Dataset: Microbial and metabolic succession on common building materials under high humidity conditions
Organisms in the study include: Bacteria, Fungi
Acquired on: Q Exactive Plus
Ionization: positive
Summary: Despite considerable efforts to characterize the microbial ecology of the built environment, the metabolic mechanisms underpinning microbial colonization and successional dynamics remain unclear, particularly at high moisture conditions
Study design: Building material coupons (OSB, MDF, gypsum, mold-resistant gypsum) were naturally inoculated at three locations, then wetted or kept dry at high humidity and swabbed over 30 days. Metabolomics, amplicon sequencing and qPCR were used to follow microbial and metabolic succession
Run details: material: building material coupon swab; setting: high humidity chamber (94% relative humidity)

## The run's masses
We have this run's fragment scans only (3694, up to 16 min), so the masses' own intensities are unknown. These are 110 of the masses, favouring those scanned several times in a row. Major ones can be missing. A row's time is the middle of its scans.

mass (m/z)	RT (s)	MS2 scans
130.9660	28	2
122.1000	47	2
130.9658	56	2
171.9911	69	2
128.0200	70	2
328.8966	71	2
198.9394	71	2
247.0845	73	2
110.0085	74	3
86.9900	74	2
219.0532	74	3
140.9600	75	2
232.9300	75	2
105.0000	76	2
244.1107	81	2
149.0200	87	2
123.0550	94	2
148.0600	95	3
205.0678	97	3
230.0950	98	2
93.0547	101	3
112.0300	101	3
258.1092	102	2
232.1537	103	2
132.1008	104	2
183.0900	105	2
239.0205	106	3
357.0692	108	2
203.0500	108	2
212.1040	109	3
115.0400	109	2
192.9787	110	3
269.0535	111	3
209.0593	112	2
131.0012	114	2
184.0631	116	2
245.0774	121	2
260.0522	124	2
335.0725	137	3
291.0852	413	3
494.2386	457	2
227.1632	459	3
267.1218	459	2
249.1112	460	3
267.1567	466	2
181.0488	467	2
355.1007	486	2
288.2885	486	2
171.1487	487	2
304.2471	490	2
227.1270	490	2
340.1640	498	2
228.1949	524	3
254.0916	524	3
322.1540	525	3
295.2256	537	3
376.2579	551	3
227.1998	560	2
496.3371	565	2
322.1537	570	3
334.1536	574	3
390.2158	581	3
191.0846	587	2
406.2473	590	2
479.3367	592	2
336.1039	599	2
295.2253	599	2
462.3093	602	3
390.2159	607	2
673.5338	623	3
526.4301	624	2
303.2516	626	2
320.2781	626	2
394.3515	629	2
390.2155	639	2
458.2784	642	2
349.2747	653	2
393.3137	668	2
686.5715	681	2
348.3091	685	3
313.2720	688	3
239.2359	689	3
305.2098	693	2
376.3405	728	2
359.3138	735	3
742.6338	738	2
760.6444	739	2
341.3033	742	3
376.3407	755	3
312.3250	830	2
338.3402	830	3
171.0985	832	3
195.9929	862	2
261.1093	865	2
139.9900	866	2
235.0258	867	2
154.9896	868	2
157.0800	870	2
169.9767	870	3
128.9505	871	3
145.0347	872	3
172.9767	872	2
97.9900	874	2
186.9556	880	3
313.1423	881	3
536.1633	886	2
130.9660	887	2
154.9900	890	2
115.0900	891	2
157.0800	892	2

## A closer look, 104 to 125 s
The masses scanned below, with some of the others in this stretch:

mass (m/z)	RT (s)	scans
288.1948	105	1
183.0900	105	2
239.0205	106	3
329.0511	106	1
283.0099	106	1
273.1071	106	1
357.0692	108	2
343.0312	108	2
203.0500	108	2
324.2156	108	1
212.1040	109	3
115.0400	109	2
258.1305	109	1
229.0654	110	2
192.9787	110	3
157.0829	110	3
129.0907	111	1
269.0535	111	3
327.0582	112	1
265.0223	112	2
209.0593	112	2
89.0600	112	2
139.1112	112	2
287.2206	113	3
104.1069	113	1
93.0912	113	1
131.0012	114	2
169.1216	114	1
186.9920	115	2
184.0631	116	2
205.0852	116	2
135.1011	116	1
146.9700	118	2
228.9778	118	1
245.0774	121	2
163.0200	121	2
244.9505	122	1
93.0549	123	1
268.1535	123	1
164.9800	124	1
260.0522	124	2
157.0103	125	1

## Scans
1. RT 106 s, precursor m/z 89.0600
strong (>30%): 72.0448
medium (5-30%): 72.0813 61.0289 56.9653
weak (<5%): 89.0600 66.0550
Ion formula C4H9O2+; adduct and structure open. This scan alone may not settle the call. Much of the strong signal is not assigned to this ion.

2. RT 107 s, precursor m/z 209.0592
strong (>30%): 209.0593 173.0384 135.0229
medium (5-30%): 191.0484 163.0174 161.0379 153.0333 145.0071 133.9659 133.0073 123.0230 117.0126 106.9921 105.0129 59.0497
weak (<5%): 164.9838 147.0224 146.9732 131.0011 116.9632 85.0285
Mass differences fit 2 H2O to 173.0384, C2H6O to 163.0174. Small ions: 59.0497 C3H7O+. Tentative formulas, best first: C14H9O2+ 0.78; C6H13N2O4S+ 0.21. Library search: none.

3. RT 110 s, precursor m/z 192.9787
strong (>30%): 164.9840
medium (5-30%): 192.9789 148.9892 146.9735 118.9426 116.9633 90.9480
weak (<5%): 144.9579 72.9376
Reads as inorganic or metal-containing ion. (p = 0.80)

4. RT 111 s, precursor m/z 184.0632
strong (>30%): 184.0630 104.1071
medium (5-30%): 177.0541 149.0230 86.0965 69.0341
[M+H]+ of C5H13NO4S; best candidate, uncertain: choline sulfate, C[N+](C)(C)CCOS(=O)(=O)[O-]. (p = 0.70). Class: Organic sulfuric acids and derivatives.
Possible structures for C5H13NO4S [M+H]+ (probability):
- choline sulfate, C[N+](C)(C)CCOS(=O)(=O)[O-]: 0.70
- something else: 0.30
Annotated peaks:
- 69.0341: C4H5O+
- 86.0965: C5H12N+ (loss of H2O4S)
- 104.1071: C5H14NO+ (loss of SO3)
- 184.0630: precursor

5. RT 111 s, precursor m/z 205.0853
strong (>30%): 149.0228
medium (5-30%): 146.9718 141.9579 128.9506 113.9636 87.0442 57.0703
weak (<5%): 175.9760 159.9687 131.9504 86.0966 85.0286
Likely Monobutyl phthalate, CCCCOC(=O)c1ccccc1C(=O)O (C12H14O4, [M+H-H2O]+). (p = 0.75). Class: Benzene and substituted derivatives.
Possible structures for C12H14O4 [M+H-H2O]+ (probability):
- Monobutyl phthalate, CCCCOC(=O)c1ccccc1C(=O)O: 0.75
- something else: 0.25
Annotated peaks:
- 57.0703: C4H9+ from *CCCC
- 87.0442: C4H7O2+ (loss of C8H6O)
- 149.0228: C8H5O3+ from *C(=O)c1ccccc1C(=O)O

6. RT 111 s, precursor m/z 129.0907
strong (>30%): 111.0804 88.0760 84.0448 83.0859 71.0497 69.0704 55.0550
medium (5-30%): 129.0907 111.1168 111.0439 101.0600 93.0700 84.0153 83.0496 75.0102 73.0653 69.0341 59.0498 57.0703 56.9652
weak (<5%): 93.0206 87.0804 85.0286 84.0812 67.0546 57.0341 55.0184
Ion C7H13O2+, likely [M+H]+ of C7H12O2; structure open. (p = 0.90).
Annotated peaks:
- 55.0184: C3H3O+ (loss of C4H10O)
- 55.0550: C4H7+ (loss of C3H6O2)
- 57.0703: C4H9+ (loss of C3H4O2)
- 59.0498: C3H7O+ (loss of C4H6O)
- 67.0546: C5H7+ (loss of C2H6O2)
- 69.0341: C4H5O+ (loss of C3H8O)
- 69.0704: C5H9+ (loss of C2H4O2)
- 71.0497: C4H7O+ (loss of C3H6O)
- 73.0653: C4H9O+ (loss of C3H4O)
- 83.0496: C5H7O+ (loss of C2H6O)
- 83.0859: C6H11+ (loss of CH2O2)
- 85.0286: C4H5O2+ (loss of C3H8)
- 93.0700: C7H9+ (loss of 2 H2O)
- 101.0600: C5H9O2+ (loss of C2H4)
- 111.0804: C7H11O+ (loss of H2O)
- 129.0907: precursor

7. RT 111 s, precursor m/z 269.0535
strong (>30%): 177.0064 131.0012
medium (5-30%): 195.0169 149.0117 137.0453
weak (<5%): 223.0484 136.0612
Reads as metal adduct ion. (p = 0.77)

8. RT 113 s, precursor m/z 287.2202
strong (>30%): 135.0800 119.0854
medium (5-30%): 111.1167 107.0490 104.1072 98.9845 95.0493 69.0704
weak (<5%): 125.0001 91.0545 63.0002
Likely 2,2,4-Trimethyl-1,3-pentadienol diisobutyrate, CC(C)C(=O)OCC(C)(C)C(OC(=O)C(C)C)C(C)C (C16H30O4, [M+H]+). (p = 0.80).
Possible structures for C16H30O4 [M+H]+ (probability):
- 2,2,4-Trimethyl-1,3-pentadienol diisobutyrate, CC(C)C(=O)OCC(C)(C)C(OC(=O)C(C)C)C(C)C: 0.80
- something else: 0.20
Annotated peaks:
- 69.0704: C5H9+
- 95.0493: C6H7O+
- 107.0490: C7H7O+
- 111.1167: C8H15+ (loss of C8H16O4)
- 119.0854: C9H11+
- 135.0800: C9H11O+

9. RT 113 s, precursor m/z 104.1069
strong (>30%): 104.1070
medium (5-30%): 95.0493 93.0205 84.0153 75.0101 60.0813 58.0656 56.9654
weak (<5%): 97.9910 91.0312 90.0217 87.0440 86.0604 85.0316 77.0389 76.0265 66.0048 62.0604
Tentative composition C5H14NO+. May be an in-source fragment.

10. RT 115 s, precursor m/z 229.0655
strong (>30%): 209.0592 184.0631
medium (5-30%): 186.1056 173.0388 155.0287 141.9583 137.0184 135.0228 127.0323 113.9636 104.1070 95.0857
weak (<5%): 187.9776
Tentative composition C8H14NaO6+. Another ion of the same compound would help confirm this. Much of the strong signal is not assigned to this ion.

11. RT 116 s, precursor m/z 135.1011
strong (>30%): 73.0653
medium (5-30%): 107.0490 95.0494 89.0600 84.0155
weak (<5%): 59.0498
Likely 2-(2-Ethoxyethoxy)ethanol, CCOCCOCCO (C6H14O3, [M+H]+). (p = 0.79). Class: Organooxygen compounds.
Possible structures for C6H14O3 [M+H]+ (probability):
- 2-(2-Ethoxyethoxy)ethanol, CCOCCOCCO: 0.79
- something else: 0.21
Annotated peaks:
- 59.0498: C3H7O+ (loss of C3H8O2)
- 73.0653: C4H9O+ from *CCOCC
- 89.0600: C4H9O2+ (loss of C2H6O)

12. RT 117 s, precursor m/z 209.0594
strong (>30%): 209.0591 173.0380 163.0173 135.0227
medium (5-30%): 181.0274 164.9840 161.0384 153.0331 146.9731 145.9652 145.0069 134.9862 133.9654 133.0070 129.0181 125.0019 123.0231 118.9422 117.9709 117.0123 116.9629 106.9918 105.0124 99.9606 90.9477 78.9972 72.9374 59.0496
Mass differences fit 2 H2O to 173.0380, C2H6O to 163.0173. Small ions: 59.0496 C3H7O+. Tentative formulas, best first: C14H9O2+ 0.79; C6H13N2O4S+ 0.19. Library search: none.

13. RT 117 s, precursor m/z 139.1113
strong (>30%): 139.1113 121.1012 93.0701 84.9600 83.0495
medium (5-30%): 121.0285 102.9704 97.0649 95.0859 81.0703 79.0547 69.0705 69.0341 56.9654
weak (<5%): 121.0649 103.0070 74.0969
Ion formula C9H15O+; adduct and structure open. (p = 1.00).
Possible structures for C9H14O [M+H]+ (probability):
- Trans,cis-2,6-Nonadienal, CCC=CCCC=CC=O: 0.14
- 7-methyloct-6-en-1-yn-3-ol, C#CC(O)CCC=C(C)C: 0.05
- CC(C)C1C=CC(=O)CC1: 0.05
- something else: 0.76
Annotated peaks:
- 69.0341: C4H5O+ (loss of C5H10)
- 69.0705: C5H9+ (loss of C4H6O)
- 79.0547: C6H7+ (loss of C3H8O)
- 81.0703: C6H9+ (loss of C3H6O)
- 83.0495: C5H7O+ (loss of C4H8)
- 93.0701: C7H9+ (loss of C2H6O)
- 95.0859: C7H11+ (loss of C2H4O)
- 97.0649: C6H9O+ (loss of C3H6)
- 121.1012: C9H13+ (loss of H2O)
- 139.1113: precursor

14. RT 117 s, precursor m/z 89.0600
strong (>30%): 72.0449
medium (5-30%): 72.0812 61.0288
Ion formula C4H9O2+; adduct and structure open. This scan alone may not settle the call. Much of the strong signal is not assigned to this ion.

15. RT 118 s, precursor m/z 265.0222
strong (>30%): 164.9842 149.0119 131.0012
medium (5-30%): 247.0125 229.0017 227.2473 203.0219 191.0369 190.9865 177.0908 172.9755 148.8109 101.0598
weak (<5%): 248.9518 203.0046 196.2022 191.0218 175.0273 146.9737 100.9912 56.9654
Reads as metal adduct ion. (p = 0.57)

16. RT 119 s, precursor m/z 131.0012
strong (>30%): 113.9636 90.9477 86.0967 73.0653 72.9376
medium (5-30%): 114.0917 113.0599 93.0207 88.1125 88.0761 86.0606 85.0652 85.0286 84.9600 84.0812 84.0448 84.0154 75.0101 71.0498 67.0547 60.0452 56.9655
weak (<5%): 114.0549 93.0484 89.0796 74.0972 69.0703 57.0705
Formula: undetermined. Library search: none.

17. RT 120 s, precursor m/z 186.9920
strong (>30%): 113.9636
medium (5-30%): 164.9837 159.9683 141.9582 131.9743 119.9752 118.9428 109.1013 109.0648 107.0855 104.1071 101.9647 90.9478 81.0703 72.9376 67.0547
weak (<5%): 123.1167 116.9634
Reads as inorganic or metal-containing ion. (p = 0.80)

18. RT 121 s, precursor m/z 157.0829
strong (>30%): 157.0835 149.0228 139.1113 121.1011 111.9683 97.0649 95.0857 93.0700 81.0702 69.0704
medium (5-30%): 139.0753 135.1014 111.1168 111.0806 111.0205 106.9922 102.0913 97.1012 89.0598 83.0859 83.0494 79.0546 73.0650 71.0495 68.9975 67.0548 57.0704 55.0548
Tentative composition C6H14NaO3+. This scan alone may not settle the call.

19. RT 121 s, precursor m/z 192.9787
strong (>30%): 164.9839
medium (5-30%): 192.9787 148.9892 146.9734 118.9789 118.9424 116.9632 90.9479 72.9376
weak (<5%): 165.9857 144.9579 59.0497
Reads as inorganic or metal-containing ion. (p = 0.80)

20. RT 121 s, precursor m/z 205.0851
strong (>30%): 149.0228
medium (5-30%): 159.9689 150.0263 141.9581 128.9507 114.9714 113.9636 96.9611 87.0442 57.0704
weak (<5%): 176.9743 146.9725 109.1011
Likely Monobutyl phthalate, CCCCOC(=O)c1ccccc1C(=O)O (C12H14O4, [M+H-H2O]+). (p = 0.77). Class: Benzene and substituted derivatives.
Possible structures for C12H14O4 [M+H-H2O]+ (probability):
- Monobutyl phthalate, CCCCOC(=O)c1ccccc1C(=O)O: 0.77
- something else: 0.23
Annotated peaks:
- 57.0704: C4H9+ from *CCCC
- 87.0442: C4H7O2+ (loss of C8H6O)
- 149.0228: C8H5O3+ from *C(=O)c1ccccc1C(=O)O

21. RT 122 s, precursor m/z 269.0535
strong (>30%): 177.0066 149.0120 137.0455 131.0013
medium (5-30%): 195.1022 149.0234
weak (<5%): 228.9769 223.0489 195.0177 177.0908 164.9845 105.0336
Reads as metal adduct ion. This scan alone may not settle the call. (p = 0.74)

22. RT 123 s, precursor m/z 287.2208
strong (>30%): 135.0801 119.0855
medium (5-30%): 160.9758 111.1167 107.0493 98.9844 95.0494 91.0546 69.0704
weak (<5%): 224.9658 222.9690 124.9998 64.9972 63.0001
Likely 2,2,4-Trimethyl-1,3-pentadienol diisobutyrate, CC(C)C(=O)OCC(C)(C)C(OC(=O)C(C)C)C(C)C (C16H30O4, [M+H]+). (p = 0.81).
Possible structures for C16H30O4 [M+H]+ (probability):
- 2,2,4-Trimethyl-1,3-pentadienol diisobutyrate, CC(C)C(=O)OCC(C)(C)C(OC(=O)C(C)C)C(C)C: 0.81
- something else: 0.19
Annotated peaks:
- 69.0704: C5H9+
- 91.0546: C7H7+
- 95.0494: C6H7O+
- 107.0493: C7H7O+
- 111.1167: C8H15+ (loss of C8H16O4)
- 119.0855: C9H11+
- 135.0801: C9H11O+

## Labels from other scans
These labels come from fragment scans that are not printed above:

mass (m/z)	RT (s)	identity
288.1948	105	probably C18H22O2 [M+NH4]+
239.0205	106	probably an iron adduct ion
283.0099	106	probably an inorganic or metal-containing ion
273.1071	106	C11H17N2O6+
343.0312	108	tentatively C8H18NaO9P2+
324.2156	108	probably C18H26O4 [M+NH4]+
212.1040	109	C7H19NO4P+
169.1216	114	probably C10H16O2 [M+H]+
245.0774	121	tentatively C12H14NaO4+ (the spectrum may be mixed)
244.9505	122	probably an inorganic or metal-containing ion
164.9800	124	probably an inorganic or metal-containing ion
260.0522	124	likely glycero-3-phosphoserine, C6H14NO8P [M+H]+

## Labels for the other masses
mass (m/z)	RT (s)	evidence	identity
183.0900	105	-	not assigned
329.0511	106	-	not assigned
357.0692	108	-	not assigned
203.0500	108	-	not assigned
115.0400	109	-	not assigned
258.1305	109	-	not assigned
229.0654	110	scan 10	tentatively C8H14NaO6+ (the spectrum may be mixed)
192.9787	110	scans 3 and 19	probably an inorganic or metal-containing ion
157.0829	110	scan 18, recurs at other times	tentatively C6H14NaO3+ (perhaps background, or a peak's tail)
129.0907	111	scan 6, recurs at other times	probably C7H12O2 [M+H]+ (perhaps background, or a peak's tail)
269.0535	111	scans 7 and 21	probably a metal adduct ion
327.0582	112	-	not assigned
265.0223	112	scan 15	probably a metal adduct ion
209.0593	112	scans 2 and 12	not assigned
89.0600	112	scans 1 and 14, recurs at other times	probably C4H9O2+ (the spectrum may be mixed) (perhaps background, or a peak's tail)
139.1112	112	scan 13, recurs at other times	C9H15O+ (perhaps background, or a peak's tail)
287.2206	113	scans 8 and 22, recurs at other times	likely 2,2,4-Trimethyl-1,3-pentadienol diisobutyrate, C16H30O4 [M+H]+, usually a lab contaminant (perhaps background, or a peak's tail)
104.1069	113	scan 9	tentatively C5H14NO+
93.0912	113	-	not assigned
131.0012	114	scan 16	not assigned
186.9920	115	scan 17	probably an inorganic or metal-containing ion
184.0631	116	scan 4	tentatively choline sulfate, C5H13NO4S [M+H]+
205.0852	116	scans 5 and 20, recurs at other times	likely Monobutyl phthalate, C12H14O4 [M+H-H2O]+, usually a lab contaminant (perhaps background, or a peak's tail)
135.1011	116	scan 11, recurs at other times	likely 2-(2-Ethoxyethoxy)ethanol, C6H14O3 [M+H]+, usually a lab contaminant (perhaps background, or a peak's tail)
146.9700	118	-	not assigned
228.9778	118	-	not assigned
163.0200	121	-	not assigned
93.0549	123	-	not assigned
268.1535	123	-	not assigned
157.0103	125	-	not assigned